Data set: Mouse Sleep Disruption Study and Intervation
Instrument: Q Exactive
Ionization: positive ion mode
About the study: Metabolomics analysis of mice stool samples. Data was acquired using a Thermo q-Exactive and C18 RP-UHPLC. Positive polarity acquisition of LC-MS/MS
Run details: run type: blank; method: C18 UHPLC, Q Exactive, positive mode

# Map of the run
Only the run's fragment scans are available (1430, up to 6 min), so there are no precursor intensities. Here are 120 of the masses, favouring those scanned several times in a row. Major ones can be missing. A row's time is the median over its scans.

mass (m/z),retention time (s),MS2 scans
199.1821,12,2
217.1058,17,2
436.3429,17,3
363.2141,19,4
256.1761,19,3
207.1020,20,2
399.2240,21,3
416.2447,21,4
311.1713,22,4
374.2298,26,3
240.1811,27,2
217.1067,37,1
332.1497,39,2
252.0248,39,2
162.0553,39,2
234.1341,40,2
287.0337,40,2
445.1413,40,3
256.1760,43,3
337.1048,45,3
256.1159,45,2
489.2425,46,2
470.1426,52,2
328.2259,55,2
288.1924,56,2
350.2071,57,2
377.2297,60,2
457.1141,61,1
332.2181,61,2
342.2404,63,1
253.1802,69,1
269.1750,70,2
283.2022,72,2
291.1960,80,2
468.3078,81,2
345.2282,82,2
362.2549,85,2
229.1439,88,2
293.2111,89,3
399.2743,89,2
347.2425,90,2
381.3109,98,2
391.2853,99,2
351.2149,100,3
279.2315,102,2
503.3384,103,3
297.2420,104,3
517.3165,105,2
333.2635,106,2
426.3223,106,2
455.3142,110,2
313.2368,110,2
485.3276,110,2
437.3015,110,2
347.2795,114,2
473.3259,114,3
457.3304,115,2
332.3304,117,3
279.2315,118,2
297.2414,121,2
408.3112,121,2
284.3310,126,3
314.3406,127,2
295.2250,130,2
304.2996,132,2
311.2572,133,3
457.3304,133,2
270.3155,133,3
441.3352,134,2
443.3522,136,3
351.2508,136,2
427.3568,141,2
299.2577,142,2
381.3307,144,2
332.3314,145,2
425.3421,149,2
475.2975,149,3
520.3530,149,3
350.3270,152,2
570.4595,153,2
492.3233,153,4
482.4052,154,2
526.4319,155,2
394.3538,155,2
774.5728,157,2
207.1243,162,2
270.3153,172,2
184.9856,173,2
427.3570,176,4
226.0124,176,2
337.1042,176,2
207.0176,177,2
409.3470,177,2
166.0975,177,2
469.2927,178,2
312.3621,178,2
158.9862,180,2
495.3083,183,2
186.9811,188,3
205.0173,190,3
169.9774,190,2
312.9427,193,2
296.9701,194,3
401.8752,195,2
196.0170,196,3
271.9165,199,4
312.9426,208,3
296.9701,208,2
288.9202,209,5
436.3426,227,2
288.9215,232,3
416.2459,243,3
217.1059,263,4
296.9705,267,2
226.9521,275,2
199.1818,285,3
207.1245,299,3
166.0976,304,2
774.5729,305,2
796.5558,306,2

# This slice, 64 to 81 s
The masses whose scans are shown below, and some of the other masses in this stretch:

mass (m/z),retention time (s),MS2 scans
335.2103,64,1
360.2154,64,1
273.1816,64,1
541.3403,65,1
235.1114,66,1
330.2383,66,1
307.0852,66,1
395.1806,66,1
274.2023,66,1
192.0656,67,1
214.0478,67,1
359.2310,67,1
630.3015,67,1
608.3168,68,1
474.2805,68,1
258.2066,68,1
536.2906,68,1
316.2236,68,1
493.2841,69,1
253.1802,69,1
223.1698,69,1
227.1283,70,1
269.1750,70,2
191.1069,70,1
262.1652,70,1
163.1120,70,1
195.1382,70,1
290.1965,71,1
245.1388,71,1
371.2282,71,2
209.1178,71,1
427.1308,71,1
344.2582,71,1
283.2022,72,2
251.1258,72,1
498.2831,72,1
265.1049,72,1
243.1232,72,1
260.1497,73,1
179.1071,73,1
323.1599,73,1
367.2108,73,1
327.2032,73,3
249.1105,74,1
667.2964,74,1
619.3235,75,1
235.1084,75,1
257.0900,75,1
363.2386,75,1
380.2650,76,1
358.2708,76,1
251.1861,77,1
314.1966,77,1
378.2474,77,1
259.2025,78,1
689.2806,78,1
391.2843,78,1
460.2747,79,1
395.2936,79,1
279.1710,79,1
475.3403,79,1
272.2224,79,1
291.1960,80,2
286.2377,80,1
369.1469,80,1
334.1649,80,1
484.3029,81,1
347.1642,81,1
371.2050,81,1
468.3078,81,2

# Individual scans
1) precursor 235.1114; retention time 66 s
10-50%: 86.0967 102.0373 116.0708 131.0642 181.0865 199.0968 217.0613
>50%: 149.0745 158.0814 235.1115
C9H19N2O3S+; most likely C9H18N2O3S as [M+H]+. No structure assigned. Estimated probability 0.87. Likely class: Carboxylic acids and derivatives.
Peak assignments:
86.0967 C5H12N+
102.0373 C4H8NS+
116.0708 C5H10NO2+
131.0642 C5H11N2S+
149.0745 C5H13N2OS+ loss of C4H6O2
158.0814 C7H12NO3+ loss of C2H7NS
235.1115 C9H19N2O3S+ (precursor)

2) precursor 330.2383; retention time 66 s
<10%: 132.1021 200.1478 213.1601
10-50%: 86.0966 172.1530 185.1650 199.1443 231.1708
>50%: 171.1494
Level 3: related to the [M+H]+ ion of ValylIsoleucine, CCC(C)C(NC(=O)C(N)C(C)C)C(=O)O, with +C5H9NO (+99.0684 Da). Likely C16H31N3O4, observed as [M+H]+. The link is tentative.
Peak assignments:
86.0966 C5H12N+
132.1021 C6H14NO2+
171.1494 C9H19N2O+
185.1650 C10H21N2O+
231.1708 C11H23N2O3+ loss of C5H9NO

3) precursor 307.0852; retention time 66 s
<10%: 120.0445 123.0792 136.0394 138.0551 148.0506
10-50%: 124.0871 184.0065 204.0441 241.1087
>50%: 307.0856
[M+H]+ of C13H14N4O3S, probably Cc1cc(C)nc(NS(=O)(=O)c2ccc(NC=O)cc2)n1. Estimated probability 0.73. Likely class: Benzene and substituted derivatives.
Chance of each structure for C13H14N4O3S [M+H]+:
Cc1cc(C)nc(NS(=O)(=O)c2ccc(NC=O)cc2)n1 0.73
other 0.27
Peak assignments:
120.0445 C7H6NO+ (*c1ccc(NC=O)cc1)
123.0792 C6H9N3+•
124.0871 C6H10N3+ (*Nc1nc(C)cc(C)n1)
136.0394 C7H6NO2+
138.0551 C7H8NO2+
148.0506 C7H6N3O+
184.0065 C7H6NO3S+ (*S(=O)(=O)c1ccc(NC=O)cc1)
204.0441 C6H10N3O3S+
241.1087 C13H13N4O+ loss of H2O2S
307.0856 C13H15N4O3S+ (precursor)

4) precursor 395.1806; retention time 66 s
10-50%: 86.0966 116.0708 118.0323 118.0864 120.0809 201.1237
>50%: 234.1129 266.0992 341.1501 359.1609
C19H27N2O7+; most likely C19H26N2O7 as [M+H]+. No structure assigned. Estimated probability 0.85. Likely class: Carboxylic acids and derivatives.
Peak assignments:
86.0966 C5H12N+
116.0708 C5H10NO2+
118.0864 C5H12NO2+
120.0809 C8H10N+
201.1237 C9H17N2O3+
234.1129 C13H16NO3+
341.1501 C19H21N2O4+ loss of 3 H2O
359.1609 C19H23N2O5+ loss of 2 H2O

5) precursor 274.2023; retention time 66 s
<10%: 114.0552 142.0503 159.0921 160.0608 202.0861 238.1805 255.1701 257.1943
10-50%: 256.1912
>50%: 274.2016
C14H28NO4+; most likely C14H27NO4 as [M+H]+. No structure assigned. Estimated probability 0.87.
Peak assignments:
114.0552 C5H8NO2+
142.0503 C6H8NO3+
160.0608 C6H10NO4+
238.1805 C14H24NO2+ loss of 2 H2O
256.1912 C14H26NO3+ loss of H2O
274.2016 C14H28NO4+ (precursor)

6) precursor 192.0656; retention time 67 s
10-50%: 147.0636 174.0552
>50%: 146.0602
[M+H]+ of C10H9NO3, probably (2-oxo-2,3-dihydro-1H-indol-3-yl)acetic acid, O=C(O)CC1C(O)=Nc2ccccc21. Estimated probability 0.78. Likely class: Indoles and derivatives.
Chance of each structure for C10H9NO3 [M+H]+:
(2-oxo-2,3-dihydro-1H-indol-3-yl)acetic acid, O=C(O)CC1C(O)=Nc2ccccc21 0.78
4-hydroxy-1,2-dihydroquinoline-2-carboxylic acid, O=C(O)C1C=C(O)c2ccccc2N1 0.03
other 0.19
Peak assignments:
146.0602 C9H8NO+ loss of CH2O2
174.0552 C10H8NO2+ loss of H2O

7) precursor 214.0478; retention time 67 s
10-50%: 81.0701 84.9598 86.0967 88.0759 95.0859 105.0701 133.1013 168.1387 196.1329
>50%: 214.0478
Elutes with scan 6, and together they fit one molecule, C10H9NO3, as [M+H]+ there and [M+Na]+ here. So this ion is probably C10H9NNaO3+.

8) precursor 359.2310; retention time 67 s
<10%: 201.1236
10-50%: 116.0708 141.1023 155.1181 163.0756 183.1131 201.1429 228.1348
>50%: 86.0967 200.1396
Tentatively Asn-Leu-Ile, CCC(C)C(NC(=O)C(CC(C)C)NC(=O)C(N)CC(N)=O)C(=O)O or a related isomer (C16H30N4O5, [M+H]+). Estimated probability 0.52. Likely class: Polypeptides.
Peak assignments:
86.0967 C5H12N+
116.0708 C5H10NO2+
141.1023 C7H13N2O+
155.1181 C8H15N2O+
163.0756 C10H11O2+
183.1131 C9H15N2O2+
200.1396 C9H18N3O2+
201.1236 C9H17N2O3+
228.1348 C10H18N3O3+

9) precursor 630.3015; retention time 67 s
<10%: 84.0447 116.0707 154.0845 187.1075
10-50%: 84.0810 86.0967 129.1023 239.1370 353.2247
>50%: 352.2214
Fragments with one fitting formula: 116.0707 C5H10NO2+, 86.0967 C5H12N+, 84.0810 C5H10N+, 84.0447 C4H6NO+. Commonly read as 86.0967 (leucine or isoleucine immonium), though other structures fit. No formula scored well. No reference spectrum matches.

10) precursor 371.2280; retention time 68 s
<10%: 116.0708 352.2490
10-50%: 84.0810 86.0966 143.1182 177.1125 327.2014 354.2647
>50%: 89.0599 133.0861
Fragments with one fitting formula: 116.0708 C5H10NO2+, 89.0599 C4H9O2+, 86.0966 C5H12N+, 84.0810 C5H10N+. Commonly read as 89.0599 (polyethylene glycol unit), 86.0966 (leucine or isoleucine immonium), 84.0810 (lysine or pipecolate immonium), though other structures fit. Candidate ion formulas, none certain: C17H31N4O5+ 0.08. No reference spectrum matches.

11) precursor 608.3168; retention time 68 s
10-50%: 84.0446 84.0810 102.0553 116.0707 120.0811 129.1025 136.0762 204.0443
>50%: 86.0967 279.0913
Fragments with one fitting formula: 120.0811 C8H10N+, 116.0707 C5H10NO2+, 102.0553 C4H8NO2+, 86.0967 C5H12N+, 84.0810 C5H10N+, 84.0446 C4H6NO+. Commonly read as 120.0811 (phenylalanine immonium), 86.0967 (leucine or isoleucine immonium), 84.0810 (lysine or pipecolate immonium), though other structures fit. No formula scored well. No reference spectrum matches.

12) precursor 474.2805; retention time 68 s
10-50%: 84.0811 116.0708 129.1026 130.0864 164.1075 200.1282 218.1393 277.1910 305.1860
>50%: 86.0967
Fragments with one fitting formula: 116.0708 C5H10NO2+, 86.0967 C5H12N+, 84.0811 C5H10N+. Commonly read as 86.0967 (leucine or isoleucine immonium), 84.0811 (lysine or pipecolate immonium), though other structures fit. Candidate ion formulas, none certain: C22H40N3O8+ 0.11. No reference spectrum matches.

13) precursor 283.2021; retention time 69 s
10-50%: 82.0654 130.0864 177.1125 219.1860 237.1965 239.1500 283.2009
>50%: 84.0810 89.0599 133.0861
Neutral losses: CH2O2 to 237.1965, CH2O2 + H2O to 219.1860. Candidate ion formulas, none certain: C15H27N2O3+ 0.79. Top candidate: [M+H]+ of C15H26N2O3. If C15H27N2O3+: assigned ions: 237.1965 C14H25N2O+, 219.1860 C14H23N2+, 130.0864 C6H12NO2+, 84.0810 C5H10N+, 82.0654 C5H8N+. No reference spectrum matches.

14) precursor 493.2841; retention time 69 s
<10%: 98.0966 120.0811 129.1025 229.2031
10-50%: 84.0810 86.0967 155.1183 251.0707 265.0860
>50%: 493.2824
Tentative composition C28H37N4O4+. Estimated probability 0.50.
Chance of each structure for C28H36N4O4 [M+H]+:
O=C1C2c3cc(ccc3OC2c2ccc(O)cc2)C2CC(O)=NCCCN1CCCCNCCCN2 0.21
other 0.79
Peak assignments:
84.0810 C5H10N+
86.0967 C5H12N+
98.0966 C6H12N+
120.0811 C8H10N+
129.1025 C6H13N2O+
155.1183 C8H15N2O+
229.2031 C11H25N4O+
251.0707 C16H11O3+
265.0860 C17H13O3+
493.2824 C28H37N4O4+ (precursor)

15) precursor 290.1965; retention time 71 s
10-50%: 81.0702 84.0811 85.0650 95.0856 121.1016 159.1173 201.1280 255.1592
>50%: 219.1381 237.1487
Tentative composition C14H28NO5+. Estimated probability 0.81.
Peak assignments:
81.0702 C6H9+
84.0811 C5H10N+
85.0650 C5H9O+
95.0856 C7H11+
121.1016 C9H13+
159.1173 C12H15+
201.1280 C14H17O+
219.1381 C14H19O2+
237.1487 C14H21O3+ loss of 2 H2O + NH3
255.1592 C14H23O4+ loss of H2O + NH3

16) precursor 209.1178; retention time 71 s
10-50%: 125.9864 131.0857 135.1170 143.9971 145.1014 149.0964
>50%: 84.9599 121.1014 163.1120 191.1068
Neutral losses: H2O to 191.1068, CH2O2 to 163.1120, C2H4O2 to 149.0964, C2H2O3 to 135.1170. Fragments with one fitting formula: 145.1014 C11H13+, 135.1170 C10H15+, 131.0857 C10H11+, 121.1014 C9H13+. No formula scored well. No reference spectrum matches.

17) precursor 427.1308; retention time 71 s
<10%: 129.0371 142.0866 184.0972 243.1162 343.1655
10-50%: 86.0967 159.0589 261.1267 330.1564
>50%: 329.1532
Neutral losses: H3PO4 to 329.1532. Fragments with one fitting formula: 86.0967 C5H12N+. No formula scored well. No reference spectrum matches.

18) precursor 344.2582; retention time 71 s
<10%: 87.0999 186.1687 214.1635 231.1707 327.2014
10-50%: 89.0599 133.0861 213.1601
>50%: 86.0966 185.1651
Fragments with one fitting formula: 89.0599 C4H9O2+, 86.0966 C5H12N+. Commonly read as 86.0966 (leucine or isoleucine immonium), though other structures fit. No formula scored well. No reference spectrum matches.

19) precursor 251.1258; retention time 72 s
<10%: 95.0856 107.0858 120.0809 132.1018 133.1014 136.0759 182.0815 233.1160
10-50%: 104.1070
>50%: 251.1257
Neutral losses: H2O to 233.1160. Fragments with one fitting formula: 120.0809 C8H10N+, 107.0858 C8H11+, 104.1070 C5H14NO+, 95.0856 C7H11+. Commonly read as 120.0809 (phenylalanine immonium), 104.1070 (choline), though other structures fit. No formula scored well. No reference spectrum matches.

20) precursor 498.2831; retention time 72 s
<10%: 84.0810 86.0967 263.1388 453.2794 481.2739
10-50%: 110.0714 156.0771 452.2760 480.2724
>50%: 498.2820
Neutral losses: H2O to 480.2724. Fragments with one fitting formula: 86.0967 C5H12N+, 84.0810 C5H10N+. Commonly read as 86.0967 (leucine or isoleucine immonium), 84.0810 (lysine or pipecolate immonium), though other structures fit. Candidate ion formulas, none certain: C24H40N3O8+ 0.19. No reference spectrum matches.

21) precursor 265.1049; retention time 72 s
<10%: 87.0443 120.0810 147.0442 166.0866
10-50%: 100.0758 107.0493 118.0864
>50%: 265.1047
Fragments with one fitting formula: 120.0810 C8H10N+, 118.0864 C5H12NO2+, 87.0443 C4H7O2+. No formula scored well. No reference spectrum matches.

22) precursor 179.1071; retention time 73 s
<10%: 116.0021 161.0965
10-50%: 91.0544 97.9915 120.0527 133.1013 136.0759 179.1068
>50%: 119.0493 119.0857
C11H15O2+; most likely C11H14O2 as [M+H]+. No structure assigned. Estimated probability 0.86.
Peak assignments:
91.0544 C7H7+ loss of C4H8O2
119.0493 C8H7O+ loss of C3H8O
119.0857 C9H11+ loss of C2H4O2
133.1013 C10H13+ loss of CH2O2
161.0965 C11H13O+ loss of H2O
179.1068 C11H15O2+ (precursor)

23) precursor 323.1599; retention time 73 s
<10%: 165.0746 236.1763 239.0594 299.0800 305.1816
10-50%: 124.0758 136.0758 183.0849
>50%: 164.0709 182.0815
Tentative composition C16H23N2O5+. Estimated probability 0.51.
Peak assignments:
124.0758 C7H10NO+
136.0758 C8H10NO+
164.0709 C9H10NO2+
182.0815 C9H12NO3+

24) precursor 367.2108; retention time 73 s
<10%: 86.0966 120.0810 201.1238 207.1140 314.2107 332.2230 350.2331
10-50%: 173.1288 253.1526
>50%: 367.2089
Fragments with one fitting formula: 120.0810 C8H10N+, 86.0966 C5H12N+. Commonly read as 120.0810 (phenylalanine immonium), 86.0966 (leucine or isoleucine immonium), though other structures fit. No formula scored well. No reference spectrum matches.

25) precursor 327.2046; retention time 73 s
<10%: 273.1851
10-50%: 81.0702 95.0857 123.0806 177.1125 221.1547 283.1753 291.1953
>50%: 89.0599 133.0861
Fragments with one fitting formula: 95.0857 C7H11+, 89.0599 C4H9O2+, 81.0702 C6H9+. Commonly read as 89.0599 (polyethylene glycol unit), though other structures fit. No formula scored well. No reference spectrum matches.

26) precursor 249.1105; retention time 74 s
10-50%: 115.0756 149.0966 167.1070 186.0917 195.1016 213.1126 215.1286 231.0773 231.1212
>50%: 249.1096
No formula scored well. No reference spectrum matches.

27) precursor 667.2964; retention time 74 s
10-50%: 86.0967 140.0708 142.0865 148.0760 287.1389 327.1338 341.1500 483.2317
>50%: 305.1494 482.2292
C34H43N4O10+; most likely C34H42N4O10 as [M+H]+. No structure assigned. Estimated probability 0.73.
Chance of each structure for C34H42N4O10 [M+H]+:
COC(=O)C1C(=O)c2c([nH]c(CC3NC(=O)C(C)=C3CCO)c2C)C1c1[nH]c(CC2NC(=O)C(C(O)CO)=C2C)c(C)c1CCC(=O)O (in silico) 0.07
Cc1c(C=O)[nH]c(Cc2[nH]c3c(c2C)C(=O)C(C(=O)O)C3c2[nH]c(CC3NC(=O)C(C(O)CO)C3C)c(C)c2CCC(=O)O)c1CCO (in silico) 0.03
other 0.90
Peak assignments:
86.0967 C5H12N+
140.0708 C7H10NO2+
142.0865 C7H12NO2+
148.0760 C9H10NO+
287.1389 C16H19N2O3+
305.1494 C16H21N2O4+
327.1338 C18H19N2O4+
341.1500 C19H21N2O4+
482.2292 C26H32N3O6+

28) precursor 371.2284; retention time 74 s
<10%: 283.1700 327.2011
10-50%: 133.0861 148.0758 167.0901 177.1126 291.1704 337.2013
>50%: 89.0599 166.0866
The ion is C16H35O9+. A better scan would help confirm this. Much of the strong signal is not assigned to this ion.

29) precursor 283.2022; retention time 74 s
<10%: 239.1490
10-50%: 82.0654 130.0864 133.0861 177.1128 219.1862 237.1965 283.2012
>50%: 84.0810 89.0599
Neutral losses: CH2O2 to 237.1965, CH2O2 + H2O to 219.1862. Candidate ion formulas, none certain: C15H27N2O3+ 0.79. Top candidate: [M+H]+ of C15H26N2O3. If C15H27N2O3+: fragment formulas: 237.1965 C14H25N2O+, 219.1862 C14H23N2+, 130.0864 C6H12NO2+, 84.0810 C5H10N+, 82.0654 C5H8N+. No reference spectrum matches.

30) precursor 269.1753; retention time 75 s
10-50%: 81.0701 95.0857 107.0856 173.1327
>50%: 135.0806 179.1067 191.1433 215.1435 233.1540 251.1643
C15H25O4+; most likely C15H24O4 as [M+H]+. No structure assigned. Estimated probability 0.86.
Chance of each structure for C15H24O4 [M+H]+:
Deoxydihydro-artemisinin, CC1CCC2C(C)C(O)OC3OC4(C)CCC1C32O4 0.10
CC1CCC2C(C)COC3OC4(C)CCC1C32OO4 0.03
other 0.87
Peak assignments:
81.0701 C6H9+
95.0857 C7H11+
107.0856 C8H11+
135.0806 C9H11O+
173.1327 C13H17+
179.1067 C11H15O2+ loss of C4H10O2
191.1433 C13H19O+ loss of C2H6O3
215.1435 C15H19O+ loss of 3 H2O
233.1540 C15H21O2+ loss of 2 H2O
251.1643 C15H23O3+ loss of H2O

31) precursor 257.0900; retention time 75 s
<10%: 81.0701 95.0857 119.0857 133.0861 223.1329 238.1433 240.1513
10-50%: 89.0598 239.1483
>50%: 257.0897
The ion is C12H14N2NaO3+. This ion alone may not settle the call.

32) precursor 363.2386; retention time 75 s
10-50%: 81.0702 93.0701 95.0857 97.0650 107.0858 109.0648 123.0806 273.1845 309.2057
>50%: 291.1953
Fragments with one fitting formula: 107.0858 C8H11+, 95.0857 C7H11+, 93.0701 C7H9+, 81.0702 C6H9+. No formula scored well. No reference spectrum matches.

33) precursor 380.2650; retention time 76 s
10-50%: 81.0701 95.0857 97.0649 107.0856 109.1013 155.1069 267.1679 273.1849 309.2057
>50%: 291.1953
Tentative composition C18H38NO7+. Estimated probability 0.78.
Peak assignments:
81.0701 C6H9+
95.0857 C7H11+
97.0649 C6H9O+
107.0856 C8H11+
109.1013 C8H13+
155.1069 C9H15O2+
291.1953 C18H27O3+
309.2057 C18H29O4+

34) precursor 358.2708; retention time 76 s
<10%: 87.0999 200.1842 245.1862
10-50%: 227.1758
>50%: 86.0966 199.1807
C18H36N3O4+; most likely C18H35N3O4 as [M+H]+. No structure assigned. Estimated probability 0.98.
Chance of each structure for C18H35N3O4 [M+H]+:
Leu-leu-leu, CC(C)CC(N)C(=O)NC(CC(C)C)C(=O)NC(CC(C)C)C(=O)O 0.15
Ile-Ile-Ile, CCC(C)C(N)C(=O)NC(C(=O)NC(C(=O)O)C(C)CC)C(C)CC 0.04
other 0.81
Peak assignments:
86.0966 C5H12N+
199.1807 C11H23N2O+
227.1758 C12H23N2O2+
245.1862 C12H25N2O3+

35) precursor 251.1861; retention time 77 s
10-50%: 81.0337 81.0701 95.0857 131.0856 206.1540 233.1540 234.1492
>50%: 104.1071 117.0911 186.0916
Fragments with one fitting formula: 104.1071 C5H14NO+. Commonly read as 104.1071 (choline), though other structures fit. No formula scored well. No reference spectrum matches.

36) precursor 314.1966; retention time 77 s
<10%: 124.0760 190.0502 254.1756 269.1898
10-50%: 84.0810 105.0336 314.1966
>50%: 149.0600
Tentative composition C16H28NO5+. Estimated probability 0.80.
Peak assignments:
84.0810 C5H10N+
105.0336 C7H5O+
124.0760 C7H10NO+
149.0600 C9H9O2+
254.1756 C14H24NO3+ loss of C2H4O2
314.1966 C16H28NO5+ (precursor)

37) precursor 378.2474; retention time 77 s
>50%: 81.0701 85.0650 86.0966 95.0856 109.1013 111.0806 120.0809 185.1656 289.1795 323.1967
Fragments with one fitting formula: 120.0809 C8H10N+, 109.1013 C8H13+, 95.0856 C7H11+, 86.0966 C5H12N+, 81.0701 C6H9+. Commonly read as 120.0809 (phenylalanine immonium), 86.0966 (leucine or isoleucine immonium), though other structures fit. Candidate ion formulas, none certain: C18H36NO7+ 0.22. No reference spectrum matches.

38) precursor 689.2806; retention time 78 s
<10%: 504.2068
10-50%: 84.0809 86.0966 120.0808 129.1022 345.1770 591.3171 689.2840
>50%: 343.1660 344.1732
Comes out with scan 27, and the two masses fit one molecule, C34H42N4O10, as [M+H]+ there and [M+Na]+ here. That would make the ion C34H42N4NaO10+.
Peak assignments:
84.0809 C5H10N+
86.0966 C5H12N+
120.0808 C8H10N+
129.1022 C6H13N2O+
689.2840 C34H42N4NaO10+ (precursor)

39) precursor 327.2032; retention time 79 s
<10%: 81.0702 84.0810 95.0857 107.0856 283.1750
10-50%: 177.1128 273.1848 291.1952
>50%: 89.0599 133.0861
[M+H]+ of C14H30O8; best candidate, uncertain: heptaethylene glycol, OCCOCCOCCOCCOCCOCCOCCO. Estimated probability 0.56.
Chance of each structure for C14H30O8 [M+H]+:
heptaethylene glycol, OCCOCCOCCOCCOCCOCCOCCO 0.56
other 0.44
Peak assignments:
81.0702 C6H9+
89.0599 C4H9O2+
95.0857 C7H11+
107.0856 C8H11+
133.0861 C6H13O3+
177.1128 C8H17O4+
283.1750 C12H27O7+ loss of C2H4O

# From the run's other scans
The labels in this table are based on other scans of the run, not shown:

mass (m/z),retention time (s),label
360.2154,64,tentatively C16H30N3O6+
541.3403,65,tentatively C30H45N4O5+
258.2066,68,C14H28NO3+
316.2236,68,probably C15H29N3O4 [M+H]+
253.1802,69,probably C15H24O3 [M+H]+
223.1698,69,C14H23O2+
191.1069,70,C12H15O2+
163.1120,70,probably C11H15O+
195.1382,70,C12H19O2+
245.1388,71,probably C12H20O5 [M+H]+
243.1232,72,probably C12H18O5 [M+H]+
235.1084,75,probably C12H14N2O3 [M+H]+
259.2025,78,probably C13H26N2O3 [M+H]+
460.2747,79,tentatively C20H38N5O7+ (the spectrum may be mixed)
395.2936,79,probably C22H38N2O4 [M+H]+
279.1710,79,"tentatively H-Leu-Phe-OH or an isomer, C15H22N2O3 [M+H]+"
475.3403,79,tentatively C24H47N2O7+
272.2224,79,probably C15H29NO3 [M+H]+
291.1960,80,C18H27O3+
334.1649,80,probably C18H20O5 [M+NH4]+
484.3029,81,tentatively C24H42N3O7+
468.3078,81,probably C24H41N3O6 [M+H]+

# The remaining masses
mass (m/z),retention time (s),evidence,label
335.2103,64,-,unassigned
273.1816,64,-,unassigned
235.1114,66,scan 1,probably C9H18N2O3S [M+H]+
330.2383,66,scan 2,probably C16H31N3O4 [M+H]+
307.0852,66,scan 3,"likely Cc1cc(C)nc(NS(=O)(=O)c2ccc(NC=O)cc2)n1, C13H14N4O3S [M+H]+"
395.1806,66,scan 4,probably C19H26N2O7 [M+H]+
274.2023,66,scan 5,probably C14H27NO4 [M+H]+
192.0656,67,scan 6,"likely (2-oxo-2,3-dihydro-1H-indol-3-yl)acetic acid, C10H9NO3 [M+H]+"
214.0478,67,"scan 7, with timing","probably [M+Na]+ of the molecule that gives 192.0656 (likely (2-oxo-2,3-dihydro-1H-indol-3-yl)acetic acid)"
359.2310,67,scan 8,"tentatively Asn-Leu-Ile or an isomer, C16H30N4O5 [M+H]+"
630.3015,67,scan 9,unassigned
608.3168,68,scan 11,unassigned
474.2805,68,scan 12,unassigned
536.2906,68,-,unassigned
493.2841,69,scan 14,tentatively C28H37N4O4+
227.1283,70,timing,probably [M+H-H2O]+ of the molecule that gives 245.1388 (C12H20O5)
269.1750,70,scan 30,probably C15H24O4 [M+H]+
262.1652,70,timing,probably [M+NH4]+ of the molecule that gives 245.1388 (C12H20O5)
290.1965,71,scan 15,tentatively C14H28NO5+
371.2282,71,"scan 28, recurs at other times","probably C16H35O9+ (the spectrum may be mixed) (perhaps background, or a peak's tail)"
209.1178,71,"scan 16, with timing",probably [M+H-2H2O]+ of the molecule that gives 245.1388 (C12H20O5)
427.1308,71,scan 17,unassigned
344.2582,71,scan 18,unassigned
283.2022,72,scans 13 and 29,unassigned
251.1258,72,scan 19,unassigned
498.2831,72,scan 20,unassigned
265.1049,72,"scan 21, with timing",probably [M+Na]+ of the molecule that gives 243.1232 (C12H18O5)
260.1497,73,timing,probably [M+NH4]+ of the molecule that gives 243.1232 (C12H18O5)
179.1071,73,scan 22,probably C11H14O2 [M+H]+
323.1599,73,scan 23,tentatively C16H23N2O5+
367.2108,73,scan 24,unassigned
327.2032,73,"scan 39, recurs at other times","tentatively heptaethylene glycol, C14H30O8 [M+H]+, usually a lab contaminant (perhaps background, or a peak's tail)"
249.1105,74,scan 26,unassigned
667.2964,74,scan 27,probably C34H42N4O10 [M+H]+
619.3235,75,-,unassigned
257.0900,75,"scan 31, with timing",probably [M+Na]+ of the molecule that gives 235.1084 (C12H14N2O3)
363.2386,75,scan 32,unassigned
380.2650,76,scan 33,tentatively C18H38NO7+
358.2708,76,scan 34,probably C18H35N3O4 [M+H]+
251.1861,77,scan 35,unassigned
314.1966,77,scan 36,tentatively C16H28NO5+
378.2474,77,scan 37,unassigned
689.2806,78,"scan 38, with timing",probably [M+Na]+ of the molecule that gives 667.2964 (C34H42N4O10)
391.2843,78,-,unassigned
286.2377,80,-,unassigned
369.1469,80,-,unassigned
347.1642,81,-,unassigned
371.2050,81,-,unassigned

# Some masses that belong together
- At 67 s, 2 masses probably come from one molecule, likely (2-oxo-2,3-dihydro-1H-indol-3-yl)acetic acid (C10H9NO3): 192.0656 [M+H]+ and 214.0478 [M+Na]+.
- At 71 s, 4 masses probably come from one molecule, C12H20O5: 245.1388 [M+H]+, 262.1652 [M+NH4]+, 227.1283 [M+H-H2O]+ and 209.1178 [M+H-2H2O]+.
- At 72 s, 3 masses probably come from one molecule, C12H18O5: 243.1232 [M+H]+, 265.1049 [M+Na]+ and 260.1497 [M+NH4]+.
- At 74 s, 2 masses probably come from one molecule, C34H42N4O10: 667.2964 [M+H]+ and 689.2806 [M+Na]+.
- At 75 s, 2 masses probably come from one molecule, C12H14N2O3: 235.1084 [M+H]+ and 257.0900 [M+Na]+.